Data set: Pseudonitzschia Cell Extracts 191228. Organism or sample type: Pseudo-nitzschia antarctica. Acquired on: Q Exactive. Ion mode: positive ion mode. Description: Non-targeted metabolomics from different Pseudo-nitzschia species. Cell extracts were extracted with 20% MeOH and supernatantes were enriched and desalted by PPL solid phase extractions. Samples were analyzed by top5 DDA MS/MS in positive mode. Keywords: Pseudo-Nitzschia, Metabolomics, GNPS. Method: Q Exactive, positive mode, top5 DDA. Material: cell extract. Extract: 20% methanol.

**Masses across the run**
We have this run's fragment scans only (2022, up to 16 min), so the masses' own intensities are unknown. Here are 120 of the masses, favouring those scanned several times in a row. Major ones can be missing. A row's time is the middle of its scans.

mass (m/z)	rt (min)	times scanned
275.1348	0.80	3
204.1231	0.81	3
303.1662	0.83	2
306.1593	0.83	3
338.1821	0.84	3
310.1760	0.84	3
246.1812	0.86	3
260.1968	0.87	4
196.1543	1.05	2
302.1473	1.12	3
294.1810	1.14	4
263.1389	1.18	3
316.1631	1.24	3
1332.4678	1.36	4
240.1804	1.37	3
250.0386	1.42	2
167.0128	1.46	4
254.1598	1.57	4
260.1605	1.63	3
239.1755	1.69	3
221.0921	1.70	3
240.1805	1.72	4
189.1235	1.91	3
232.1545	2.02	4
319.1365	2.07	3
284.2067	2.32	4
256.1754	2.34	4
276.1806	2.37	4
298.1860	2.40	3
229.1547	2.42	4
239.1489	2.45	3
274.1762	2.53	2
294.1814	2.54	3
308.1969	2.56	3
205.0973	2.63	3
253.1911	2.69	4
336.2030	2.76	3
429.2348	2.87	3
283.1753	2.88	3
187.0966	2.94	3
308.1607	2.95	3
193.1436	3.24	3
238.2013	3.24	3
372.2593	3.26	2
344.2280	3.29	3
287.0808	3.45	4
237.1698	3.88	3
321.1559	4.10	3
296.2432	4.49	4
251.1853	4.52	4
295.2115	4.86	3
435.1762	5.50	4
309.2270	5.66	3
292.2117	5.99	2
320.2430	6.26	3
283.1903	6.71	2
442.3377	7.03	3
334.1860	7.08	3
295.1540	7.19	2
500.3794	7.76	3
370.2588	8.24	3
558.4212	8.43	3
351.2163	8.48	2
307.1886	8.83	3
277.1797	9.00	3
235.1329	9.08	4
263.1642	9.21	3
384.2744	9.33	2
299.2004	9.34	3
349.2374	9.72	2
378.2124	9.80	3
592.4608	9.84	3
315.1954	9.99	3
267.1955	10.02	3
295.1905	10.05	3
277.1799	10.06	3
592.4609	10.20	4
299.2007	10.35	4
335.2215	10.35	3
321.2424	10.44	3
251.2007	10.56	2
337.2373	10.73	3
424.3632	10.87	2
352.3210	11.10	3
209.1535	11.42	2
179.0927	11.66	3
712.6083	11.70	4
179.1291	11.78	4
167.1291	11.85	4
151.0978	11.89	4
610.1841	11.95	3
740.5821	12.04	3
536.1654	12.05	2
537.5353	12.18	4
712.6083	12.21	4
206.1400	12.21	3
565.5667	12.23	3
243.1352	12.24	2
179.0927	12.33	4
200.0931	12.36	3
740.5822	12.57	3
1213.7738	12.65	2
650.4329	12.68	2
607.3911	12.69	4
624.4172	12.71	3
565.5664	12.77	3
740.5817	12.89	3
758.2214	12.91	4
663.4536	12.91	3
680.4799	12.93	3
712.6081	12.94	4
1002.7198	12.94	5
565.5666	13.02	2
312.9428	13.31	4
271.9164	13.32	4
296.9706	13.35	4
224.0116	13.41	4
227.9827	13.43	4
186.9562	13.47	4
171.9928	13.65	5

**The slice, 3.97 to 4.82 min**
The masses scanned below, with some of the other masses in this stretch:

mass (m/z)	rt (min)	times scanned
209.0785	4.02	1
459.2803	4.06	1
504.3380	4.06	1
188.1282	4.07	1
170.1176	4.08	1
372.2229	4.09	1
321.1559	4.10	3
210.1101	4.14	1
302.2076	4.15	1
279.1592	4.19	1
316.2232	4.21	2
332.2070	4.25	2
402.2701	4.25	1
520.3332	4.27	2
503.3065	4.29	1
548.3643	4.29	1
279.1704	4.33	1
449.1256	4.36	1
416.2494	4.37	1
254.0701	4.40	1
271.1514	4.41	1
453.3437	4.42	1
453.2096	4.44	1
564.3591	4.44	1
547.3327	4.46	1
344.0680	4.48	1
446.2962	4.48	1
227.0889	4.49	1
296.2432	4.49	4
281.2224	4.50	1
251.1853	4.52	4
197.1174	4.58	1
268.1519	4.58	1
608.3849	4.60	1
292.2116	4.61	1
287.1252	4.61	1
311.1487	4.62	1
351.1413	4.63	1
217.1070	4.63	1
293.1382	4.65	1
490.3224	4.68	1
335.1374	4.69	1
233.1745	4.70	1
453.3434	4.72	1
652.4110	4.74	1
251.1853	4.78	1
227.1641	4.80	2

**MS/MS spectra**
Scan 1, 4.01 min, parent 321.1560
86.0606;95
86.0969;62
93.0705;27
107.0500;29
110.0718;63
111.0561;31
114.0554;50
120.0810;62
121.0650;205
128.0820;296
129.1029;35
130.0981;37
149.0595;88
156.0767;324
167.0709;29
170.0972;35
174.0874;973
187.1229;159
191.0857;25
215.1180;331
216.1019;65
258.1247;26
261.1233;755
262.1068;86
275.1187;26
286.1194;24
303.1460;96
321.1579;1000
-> Ion C15H21N4O4+, likely [M+H]+ of C15H20N4O4; structure open.
Peak assignments:
86.0606: C4H8NO+
86.0969: C5H12N+
110.0718: C5H8N3+
114.0554: C5H8NO2+
120.0810: C8H10N+
121.0650: C8H9O+
128.0820: C5H10N3O+
149.0595: C9H9O2+
156.0767: C6H10N3O2+
174.0874: C6H12N3O3+
187.1229: C12H15N2+
215.1180: C13H15N2O+
216.1019: C13H14NO2+
261.1233: C14H17N2O3+
303.1460: C15H19N4O3+
321.1579: precursor
Ranked candidates for C15H20N4O4 [M+H]+:
NC(N)=NCCCC(=O)C(=O)NC(Cc1ccccc1)C(=O)O (in silico), p=0.19
NC(N)=NCCC(C=O)C(=O)NC(Cc1ccccc1)C(=O)O (in silico), p=0.03
none of these, p=0.78

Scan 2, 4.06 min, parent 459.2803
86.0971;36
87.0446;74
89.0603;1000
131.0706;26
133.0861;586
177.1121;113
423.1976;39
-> Best structure, with high confidence: decaethylene glycol, OCCOCCOCCOCCOCCOCCOCCOCCOCCOCCO (C20H42O11, [M+H]+). Class: Organooxygen compounds.
Peak assignments:
87.0446: C4H7O2+
89.0603: C4H9O2+
133.0861: C6H13O3+
177.1121: C8H17O4+
Ranked candidates for C20H42O11 [M+H]+:
decaethylene glycol, OCCOCCOCCOCCOCCOCCOCCOCCOCCOCCO, p=0.91
none of these, p=0.09

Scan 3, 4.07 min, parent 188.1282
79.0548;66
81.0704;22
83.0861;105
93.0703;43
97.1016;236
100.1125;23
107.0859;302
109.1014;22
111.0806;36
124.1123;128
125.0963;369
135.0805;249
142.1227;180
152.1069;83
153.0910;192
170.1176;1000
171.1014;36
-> Tentatively 9-amino-9-oxononanoic acid, NC(=O)CCCCCCCC(=O)O (C9H17NO3, [M+H]+). Class: Fatty Acyls.
Peak assignments:
79.0548: C6H7+
83.0861: C6H11+
93.0703: C7H9+
97.1016: C7H13+
107.0859: C8H11+
124.1123: C8H14N+
125.0963: C8H13O+
135.0805: C9H11O+
142.1227: C8H16NO+
152.1069: C9H14NO+
153.0910: C9H13O2+
170.1176: C9H16NO2+
Ranked candidates for C9H17NO3 [M+H]+:
9-amino-9-oxononanoic acid, NC(=O)CCCCCCCC(=O)O, p=0.53
8-amino-7-oxononanoic acid, CC(N)C(=O)CCCCCC(=O)O, p=0.07
8-amino-2-methyl-8-oxooctanoic acid, CC(CCCCCC(N)=O)C(=O)O, p=0.05
none of these, p=0.35

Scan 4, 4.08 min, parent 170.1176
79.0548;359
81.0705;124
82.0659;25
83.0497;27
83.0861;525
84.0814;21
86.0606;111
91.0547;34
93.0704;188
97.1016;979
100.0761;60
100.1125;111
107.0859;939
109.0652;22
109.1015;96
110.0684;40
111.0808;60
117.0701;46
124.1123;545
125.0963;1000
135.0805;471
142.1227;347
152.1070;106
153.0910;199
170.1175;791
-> Elutes with scan 3, and the two masses fit one molecule, C9H17NO3, as [M+H]+ there and [M+H-H2O]+ here. That would make the ion C9H16NO2+.
Peak assignments:
79.0548: C6H7+
81.0705: C6H9+
83.0861: C6H11+
86.0606: C4H8NO+
93.0704: C7H9+
97.1016: C7H13+
100.0761: C5H10NO+
100.1125: C6H14N+
107.0859: C8H11+
109.1015: C8H13+
111.0808: C7H11O+
117.0701: C9H9+
124.1123: C8H14N+
125.0963: C8H13O+
135.0805: C9H11O+
142.1227: C8H16NO+
152.1070: C9H14NO+
153.0910: C9H13O2+
170.1175: precursor

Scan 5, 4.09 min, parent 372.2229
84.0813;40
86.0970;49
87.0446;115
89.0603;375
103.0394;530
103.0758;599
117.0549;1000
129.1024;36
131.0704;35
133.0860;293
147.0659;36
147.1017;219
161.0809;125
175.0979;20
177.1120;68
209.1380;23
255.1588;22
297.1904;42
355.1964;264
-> Likely COC(=O)COCCOCCOCCOCCOCCOCCO (C15H30O9, [M+NH4]+).
Peak assignments:
87.0446: C4H7O2+
89.0603: C4H9O2+
103.0394: C4H7O3+
103.0758: C5H11O2+
117.0549: C5H9O3+
133.0860: C6H13O3+
147.1017: C7H15O3+
161.0809: C7H13O4+
177.1120: C8H17O4+
355.1964: C15H31O9+
Ranked candidates for C15H30O9 [M+NH4]+:
COC(=O)COCCOCCOCCOCCOCCOCCO, p=0.71
O=C(O)CCOCCOCCOCCOCCOCCOCCO, p=0.05
none of these, p=0.24

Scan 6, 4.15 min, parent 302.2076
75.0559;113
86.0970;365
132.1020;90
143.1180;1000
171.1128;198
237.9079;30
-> Ion C14H28N3O4+, likely [M+H]+ of C14H27N3O4; structure open.
Peak assignments:
75.0559: C2H7N2O+
86.0970: C5H12N+
132.1020: C6H14NO2+
143.1180: C7H15N2O+
171.1128: C8H15N2O2+
Ranked candidates for C14H27N3O4 [M+H]+:
Gly-Ile-Ile, CCC(C)C(NC(=O)C(NC(=O)CN)C(C)CC)C(=O)O, p=0.17
Gly-Leu-Ile, CCC(C)C(NC(=O)C(CC(C)C)NC(=O)CN)C(=O)O, p=0.05
Gly-Ile-Leu, CCC(C)C(NC(=O)CN)C(=O)NC(CC(C)C)C(=O)O, p=0.04
none of these, p=0.74

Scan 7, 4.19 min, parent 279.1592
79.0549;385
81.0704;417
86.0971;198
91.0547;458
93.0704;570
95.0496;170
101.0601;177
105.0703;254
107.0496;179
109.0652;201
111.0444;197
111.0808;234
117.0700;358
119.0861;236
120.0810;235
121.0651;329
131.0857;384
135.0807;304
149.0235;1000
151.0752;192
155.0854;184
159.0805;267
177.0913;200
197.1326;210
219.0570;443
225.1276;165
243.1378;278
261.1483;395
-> Precursor ion composition C16H23O4+; no structure assigned.
Peak assignments:
79.0549: C6H7+
81.0704: C6H9+
91.0547: C7H7+
93.0704: C7H9+
95.0496: C6H7O+
101.0601: C5H9O2+
105.0703: C8H9+
107.0496: C7H7O+
109.0652: C7H9O+
111.0444: C6H7O2+
111.0808: C7H11O+
117.0700: C9H9+
119.0861: C9H11+
121.0651: C8H9O+
131.0857: C10H11+
135.0807: C9H11O+
149.0235: C8H5O3+
151.0752: C9H11O2+
159.0805: C11H11O+
177.0913: C11H13O2+
197.1326: C15H17+
225.1276: C16H17O+
243.1378: C16H19O2+

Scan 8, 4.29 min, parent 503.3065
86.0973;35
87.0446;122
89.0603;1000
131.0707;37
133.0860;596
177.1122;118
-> Putatively undecaethylene glycol (C22H46O12, [M+H]+): OCCOCCOCCOCCOCCOCCOCCOCCOCCOCCOCCO Isomers are not excluded.
Peak assignments:
87.0446: C4H7O2+
89.0603: C4H9O2+
131.0707: C6H11O3+
133.0860: C6H13O3+
177.1122: C8H17O4+

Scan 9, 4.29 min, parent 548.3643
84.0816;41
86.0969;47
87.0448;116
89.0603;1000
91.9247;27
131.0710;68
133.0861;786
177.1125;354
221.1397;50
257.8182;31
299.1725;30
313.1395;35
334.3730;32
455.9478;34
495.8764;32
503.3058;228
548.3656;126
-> Ion C24H54NO12+, likely [M+NH4]+ of C24H50O12; structure open.
Peak assignments:
87.0448: C4H7O2+
89.0603: C4H9O2+
131.0710: C6H11O3+
133.0861: C6H13O3+
177.1125: C8H17O4+
221.1397: C10H21O5+
548.3656: precursor
Ranked candidates for C24H50O12 [M+NH4]+:
CCOCCOCCOCCOCCOCCOCCOCCOCCOCCOCCOCCO (in silico), p=0.13
none of these, p=0.87

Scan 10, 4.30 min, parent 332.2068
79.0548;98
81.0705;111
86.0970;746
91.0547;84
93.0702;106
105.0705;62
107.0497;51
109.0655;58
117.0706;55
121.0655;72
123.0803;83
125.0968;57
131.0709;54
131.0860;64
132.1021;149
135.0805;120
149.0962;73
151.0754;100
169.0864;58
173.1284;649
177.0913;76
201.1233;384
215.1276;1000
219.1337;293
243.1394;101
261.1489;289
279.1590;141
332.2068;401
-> Best ion formula, uncertain: C16H30NO6+.
Peak assignments:
79.0548: C6H7+
81.0705: C6H9+
86.0970: C5H12N+
91.0547: C7H7+
93.0702: C7H9+
105.0705: C8H9+
107.0497: C7H7O+
109.0655: C7H9O+
117.0706: C9H9+
121.0655: C8H9O+
123.0803: C8H11O+
125.0968: C8H13O+
131.0709: C6H11O3+
131.0860: C10H11+
132.1021: C6H14NO2+
135.0805: C9H11O+
149.0962: C10H13O+
151.0754: C9H11O2+
169.0864: C9H13O3+
177.0913: C11H13O2+
215.1276: C11H19O4+
243.1394: C16H19O2+
261.1489: C16H21O3+
279.1590: C16H23O4+
332.2068: precursor

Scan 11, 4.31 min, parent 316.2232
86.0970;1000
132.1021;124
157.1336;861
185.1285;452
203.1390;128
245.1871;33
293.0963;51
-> Ion C15H30N3O4+, likely [M+H]+ of C15H29N3O4; structure open.
Peak assignments:
86.0970: C5H12N+
132.1021: C6H14NO2+
157.1336: C8H17N2O+
185.1285: C9H17N2O2+
203.1390: C9H19N2O3+
Ranked candidates for C15H29N3O4 [M+H]+:
Leu-Ala-Leu, CC(C)CC(N)C(=O)NC(C)C(=O)NC(CC(C)C)C(=O)O, p=0.13
none of these, p=0.87

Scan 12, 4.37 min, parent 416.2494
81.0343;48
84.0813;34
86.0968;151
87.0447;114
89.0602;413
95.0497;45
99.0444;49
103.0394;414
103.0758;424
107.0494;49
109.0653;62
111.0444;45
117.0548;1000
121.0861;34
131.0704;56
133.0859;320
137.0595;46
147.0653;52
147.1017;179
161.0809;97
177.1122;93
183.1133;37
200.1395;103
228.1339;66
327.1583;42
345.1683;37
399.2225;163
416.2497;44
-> Ion C17H38NO10+, likely [M+NH4]+ of C17H34O10; structure open.
Peak assignments:
81.0343: C5H5O+
87.0447: C4H7O2+
89.0602: C4H9O2+
95.0497: C6H7O+
99.0444: C5H7O2+
103.0394: C4H7O3+
103.0758: C5H11O2+
107.0494: C7H7O+
109.0653: C7H9O+
111.0444: C6H7O2+
117.0548: C5H9O3+
131.0704: C6H11O3+
133.0859: C6H13O3+
137.0595: C8H9O2+
147.0653: C6H11O4+
147.1017: C7H15O3+
161.0809: C7H13O4+
177.1122: C8H17O4+
399.2225: C17H35O10+
416.2497: precursor

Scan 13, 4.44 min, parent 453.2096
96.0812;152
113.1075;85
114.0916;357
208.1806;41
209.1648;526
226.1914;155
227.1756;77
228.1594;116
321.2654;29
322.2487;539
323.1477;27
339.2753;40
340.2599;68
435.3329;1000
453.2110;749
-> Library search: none. No confident formula. By mass alone: 114.0916 C6H12NO+, 113.1075 C6H13N2+, 96.0812 C6H10N+.

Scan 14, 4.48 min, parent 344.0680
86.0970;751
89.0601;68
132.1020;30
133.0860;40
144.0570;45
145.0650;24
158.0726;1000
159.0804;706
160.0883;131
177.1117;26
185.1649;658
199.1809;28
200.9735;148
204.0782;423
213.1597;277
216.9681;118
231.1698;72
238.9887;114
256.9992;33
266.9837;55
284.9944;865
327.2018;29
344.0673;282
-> Reads as calcium adduct ion (CaC9H22NO8S+).

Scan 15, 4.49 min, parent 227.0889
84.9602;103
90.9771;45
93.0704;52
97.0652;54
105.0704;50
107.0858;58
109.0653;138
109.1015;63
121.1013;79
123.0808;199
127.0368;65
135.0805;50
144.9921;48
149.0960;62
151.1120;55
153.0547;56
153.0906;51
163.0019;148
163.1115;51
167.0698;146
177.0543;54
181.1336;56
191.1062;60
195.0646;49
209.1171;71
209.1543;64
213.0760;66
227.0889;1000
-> Ion C9H16NaO5+, likely [M+Na]+ of C9H16O5; structure open. Another ion of the same compound would help confirm this.
Peak assignments:
93.0704: C7H9+
97.0652: C6H9O+
105.0704: C8H9+
107.0858: C8H11+
109.0653: C7H9O+
109.1015: C8H13+
123.0808: C8H11O+
127.0368: C4H8NaO3+
135.0805: C9H11O+
153.0547: C8H9O3+
153.0906: C9H13O2+
167.0698: C9H11O3+
227.0889: precursor

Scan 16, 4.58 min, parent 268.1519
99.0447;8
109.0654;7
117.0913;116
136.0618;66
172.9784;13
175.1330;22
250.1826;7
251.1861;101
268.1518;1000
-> Best ion formula, uncertain: C12H23NNaO4+. Another ion of the same compound would help confirm this.
Peak assignments:
99.0447: C5H7O2+
109.0654: C7H9O+
117.0913: C6H13O2+
136.0618: C4H10NO4+
175.1330: C9H19O3+
268.1518: precursor

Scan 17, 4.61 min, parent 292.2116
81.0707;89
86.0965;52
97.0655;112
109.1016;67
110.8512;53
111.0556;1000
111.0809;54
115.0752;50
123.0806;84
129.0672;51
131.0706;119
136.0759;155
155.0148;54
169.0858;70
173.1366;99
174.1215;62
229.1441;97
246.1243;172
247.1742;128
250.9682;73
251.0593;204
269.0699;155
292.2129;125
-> Best ion formula, uncertain: C14H30NO5+. Another ion of the same compound would help confirm this. Some main peaks are unassigned, so the spectrum may be mixed.

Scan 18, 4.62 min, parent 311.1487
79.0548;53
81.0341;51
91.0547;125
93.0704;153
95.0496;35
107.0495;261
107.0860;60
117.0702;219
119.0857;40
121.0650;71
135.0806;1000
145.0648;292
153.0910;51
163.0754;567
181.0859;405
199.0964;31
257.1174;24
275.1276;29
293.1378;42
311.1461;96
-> Ion C16H23O6+, likely [M+H]+ of C16H22O6; structure open.
Peak assignments:
79.0548: C6H7+
81.0341: C5H5O+
91.0547: C7H7+
93.0704: C7H9+
107.0495: C7H7O+
107.0860: C8H11+
117.0702: C9H9+
121.0650: C8H9O+
135.0806: C9H11O+
145.0648: C10H9O+
153.0910: C9H13O2+
163.0754: C10H11O2+
181.0859: C10H13O3+
311.1461: precursor

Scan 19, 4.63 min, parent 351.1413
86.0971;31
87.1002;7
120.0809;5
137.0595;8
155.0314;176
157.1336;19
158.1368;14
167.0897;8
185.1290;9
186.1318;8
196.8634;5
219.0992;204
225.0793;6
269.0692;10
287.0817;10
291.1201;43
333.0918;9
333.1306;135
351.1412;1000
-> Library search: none. Formula candidates: C14H19N6O5+, score 0.84. If right, neutral C14H18N6O5, [M+H]+. Under C14H19N6O5+: assigned ions: 333.1306 C14H17N6O4+, 291.1201 C12H15N6O3+, 219.0992 C9H11N6O+, 86.0971 C5H12N+. Neutral losses: H2O to 333.1306, C2H4O2 to 291.1201, C5H8O4 to 219.0992.

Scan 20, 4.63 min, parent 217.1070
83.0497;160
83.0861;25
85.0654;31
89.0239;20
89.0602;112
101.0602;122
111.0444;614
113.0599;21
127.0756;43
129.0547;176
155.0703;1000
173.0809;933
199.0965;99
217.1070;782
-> Composition C10H17O5+; not identified further.
Peak assignments:
83.0497: C5H7O+
89.0602: C4H9O2+
101.0602: C5H9O2+
111.0444: C6H7O2+
127.0756: C7H11O2+
129.0547: C6H9O3+
155.0703: C8H11O3+
173.0809: C8H13O4+
199.0965: C10H15O4+
217.1070: precursor

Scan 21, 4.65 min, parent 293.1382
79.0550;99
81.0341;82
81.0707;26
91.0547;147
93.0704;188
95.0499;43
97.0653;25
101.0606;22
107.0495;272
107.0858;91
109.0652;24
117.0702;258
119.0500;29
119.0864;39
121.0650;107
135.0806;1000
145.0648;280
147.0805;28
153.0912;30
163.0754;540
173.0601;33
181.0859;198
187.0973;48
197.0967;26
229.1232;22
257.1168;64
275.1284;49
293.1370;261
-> Appears at about the same time as scan 18, and together they fit one molecule, C16H22O6, as [M+H]+ there and [M+H-H2O]+ here. That would make the ion C16H21O5+.
Peak assignments:
79.0550: C6H7+
81.0341: C5H5O+
91.0547: C7H7+
93.0704: C7H9+
95.0499: C6H7O+
107.0495: C7H7O+
107.0858: C8H11+
117.0702: C9H9+
121.0650: C8H9O+
135.0806: C9H11O+
145.0648: C10H9O+
163.0754: C10H11O2+
181.0859: C10H13O3+
187.0973: C9H15O4+
275.1284: C16H19O4+
293.1370: precursor

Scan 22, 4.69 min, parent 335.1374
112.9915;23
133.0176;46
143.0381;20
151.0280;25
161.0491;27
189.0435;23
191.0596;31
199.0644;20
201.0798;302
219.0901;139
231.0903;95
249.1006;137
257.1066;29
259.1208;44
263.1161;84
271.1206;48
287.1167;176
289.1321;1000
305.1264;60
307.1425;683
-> Reads as metal adduct ion.

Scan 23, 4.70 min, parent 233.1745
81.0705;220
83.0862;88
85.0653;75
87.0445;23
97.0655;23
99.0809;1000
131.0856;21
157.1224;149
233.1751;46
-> Composition C12H25O4+; not identified further.
Peak assignments:
81.0705: C6H9+
83.0862: C6H11+
85.0653: C5H9O+
99.0809: C6H11O+
157.1224: C9H17O2+
233.1751: precursor

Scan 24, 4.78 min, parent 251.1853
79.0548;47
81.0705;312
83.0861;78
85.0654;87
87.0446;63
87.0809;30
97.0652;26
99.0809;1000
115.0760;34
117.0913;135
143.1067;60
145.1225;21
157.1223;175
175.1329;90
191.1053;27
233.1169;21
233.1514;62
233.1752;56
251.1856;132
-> Ion C12H27O5+, likely [M+H]+ of C12H26O5; structure open.
Peak assignments:
79.0548: C6H7+
81.0705: C6H9+
83.0861: C6H11+
85.0654: C5H9O+
87.0446: C4H7O2+
99.0809: C6H11O+
117.0913: C6H13O2+
157.1223: C9H17O2+
175.1329: C9H19O3+
233.1752: C12H25O4+
251.1856: precursor
Ranked candidates for C12H26O5 [M+H]+:
2,2'-(Oxydimethanediyl)bis(2-ethylpropane-1,3-diol), CCC(CO)(CO)COCC(CC)(CO)CO, p=0.06
CCC(CO)(COCC(C)O)COCC(C)O (in silico), p=0.06
none of these, p=0.88

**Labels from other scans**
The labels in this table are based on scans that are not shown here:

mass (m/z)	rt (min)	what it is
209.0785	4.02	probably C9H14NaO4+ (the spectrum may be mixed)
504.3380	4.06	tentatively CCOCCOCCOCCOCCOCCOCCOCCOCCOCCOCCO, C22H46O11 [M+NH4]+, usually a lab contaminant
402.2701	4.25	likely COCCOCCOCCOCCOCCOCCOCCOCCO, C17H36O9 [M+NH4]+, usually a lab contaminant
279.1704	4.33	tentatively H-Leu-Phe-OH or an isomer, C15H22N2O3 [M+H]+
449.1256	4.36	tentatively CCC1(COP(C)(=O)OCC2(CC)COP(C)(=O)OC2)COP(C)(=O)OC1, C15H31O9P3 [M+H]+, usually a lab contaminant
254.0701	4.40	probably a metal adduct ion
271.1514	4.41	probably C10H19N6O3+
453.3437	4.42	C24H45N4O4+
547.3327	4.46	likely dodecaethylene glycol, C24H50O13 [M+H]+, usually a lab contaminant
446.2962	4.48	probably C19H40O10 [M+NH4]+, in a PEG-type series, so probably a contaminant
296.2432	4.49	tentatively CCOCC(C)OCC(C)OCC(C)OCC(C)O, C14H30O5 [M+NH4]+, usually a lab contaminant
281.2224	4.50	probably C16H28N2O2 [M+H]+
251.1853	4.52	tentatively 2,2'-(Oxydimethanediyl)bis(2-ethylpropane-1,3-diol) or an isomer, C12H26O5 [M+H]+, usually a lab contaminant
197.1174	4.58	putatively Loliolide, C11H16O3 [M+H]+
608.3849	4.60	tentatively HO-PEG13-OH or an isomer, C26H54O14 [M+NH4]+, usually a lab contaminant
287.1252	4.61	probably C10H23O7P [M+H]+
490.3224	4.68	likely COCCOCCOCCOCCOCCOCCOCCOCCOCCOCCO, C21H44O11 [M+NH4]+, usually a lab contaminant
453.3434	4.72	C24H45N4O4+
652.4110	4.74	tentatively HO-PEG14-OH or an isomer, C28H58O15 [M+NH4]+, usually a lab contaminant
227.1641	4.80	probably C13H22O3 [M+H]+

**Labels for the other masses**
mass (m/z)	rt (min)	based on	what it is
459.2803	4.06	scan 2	decaethylene glycol, C20H42O11 [M+H]+, usually a lab contaminant
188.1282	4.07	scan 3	tentatively 9-amino-9-oxononanoic acid, C9H17NO3 [M+H]+
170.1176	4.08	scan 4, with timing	probably [M+H-H2O]+ of the molecule that gives 188.1282 (tentatively 9-amino-9-oxononanoic acid)
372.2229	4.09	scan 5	likely COC(=O)COCCOCCOCCOCCOCCOCCO, C15H30O9 [M+NH4]+, usually a lab contaminant
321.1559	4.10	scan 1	probably C15H20N4O4 [M+H]+
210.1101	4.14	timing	probably [M+Na]+ of the molecule that gives 188.1282 (tentatively 9-amino-9-oxononanoic acid)
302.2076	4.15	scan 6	probably C14H27N3O4 [M+H]+
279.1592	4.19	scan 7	C16H23O4+
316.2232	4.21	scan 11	probably C15H29N3O4 [M+H]+
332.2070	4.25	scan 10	tentatively C16H30NO6+
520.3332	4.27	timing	probably [M+NH4]+ of the molecule that gives 503.3065 (putatively undecaethylene glycol), usually a lab contaminant
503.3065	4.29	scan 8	putatively undecaethylene glycol, C22H46O12 [M+H]+, usually a lab contaminant
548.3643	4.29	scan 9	probably C24H50O12 [M+NH4]+, in a PEG-type series, so probably a contaminant
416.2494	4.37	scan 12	probably C17H34O10 [M+NH4]+
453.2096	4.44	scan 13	unassigned
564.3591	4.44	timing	probably [M+NH4]+ of the molecule that gives 547.3327 (likely dodecaethylene glycol), usually a lab contaminant
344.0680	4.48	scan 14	probably a calcium adduct ion
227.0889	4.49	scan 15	probably C9H16O5 [M+Na]+
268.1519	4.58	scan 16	tentatively C12H23NNaO4+
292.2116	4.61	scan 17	tentatively C14H30NO5+ (the spectrum may be mixed)
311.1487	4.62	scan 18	probably C16H22O6 [M+H]+
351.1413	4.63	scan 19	unassigned
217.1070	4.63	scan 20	C10H17O5+
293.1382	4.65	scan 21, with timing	probably [M+H-H2O]+ of the molecule that gives 311.1487 (C16H22O6)
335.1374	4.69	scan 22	probably a metal adduct ion
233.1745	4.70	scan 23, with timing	probably [M+H-H2O]+ of the molecule that gives 251.1853 (C12H26O5)
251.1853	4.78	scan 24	probably C12H26O5 [M+H]+

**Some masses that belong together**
- At 4.07 min, 3 masses probably come from one molecule, tentatively 9-amino-9-oxononanoic acid (C9H17NO3): 188.1282 [M+H]+, 210.1101 [M+Na]+ and 170.1176 [M+H-H2O]+.
- At 4.29 min, 2 masses probably come from one molecule, putatively undecaethylene glycol (C22H46O12), usually a lab contaminant: 503.3065 [M+H]+ and 520.3332 [M+NH4]+.
- At 4.46 min, 2 masses probably come from one molecule, likely dodecaethylene glycol (C24H50O13), usually a lab contaminant: 547.3327 [M+H]+ and 564.3591 [M+NH4]+.
- At 4.62 min, 2 masses probably come from one molecule, C16H22O6: 311.1487 [M+H]+ and 293.1382 [M+H-H2O]+.
- At 4.78 min, 2 masses probably come from one molecule, C12H26O5: 251.1853 [M+H]+ and 233.1745 [M+H-H2O]+.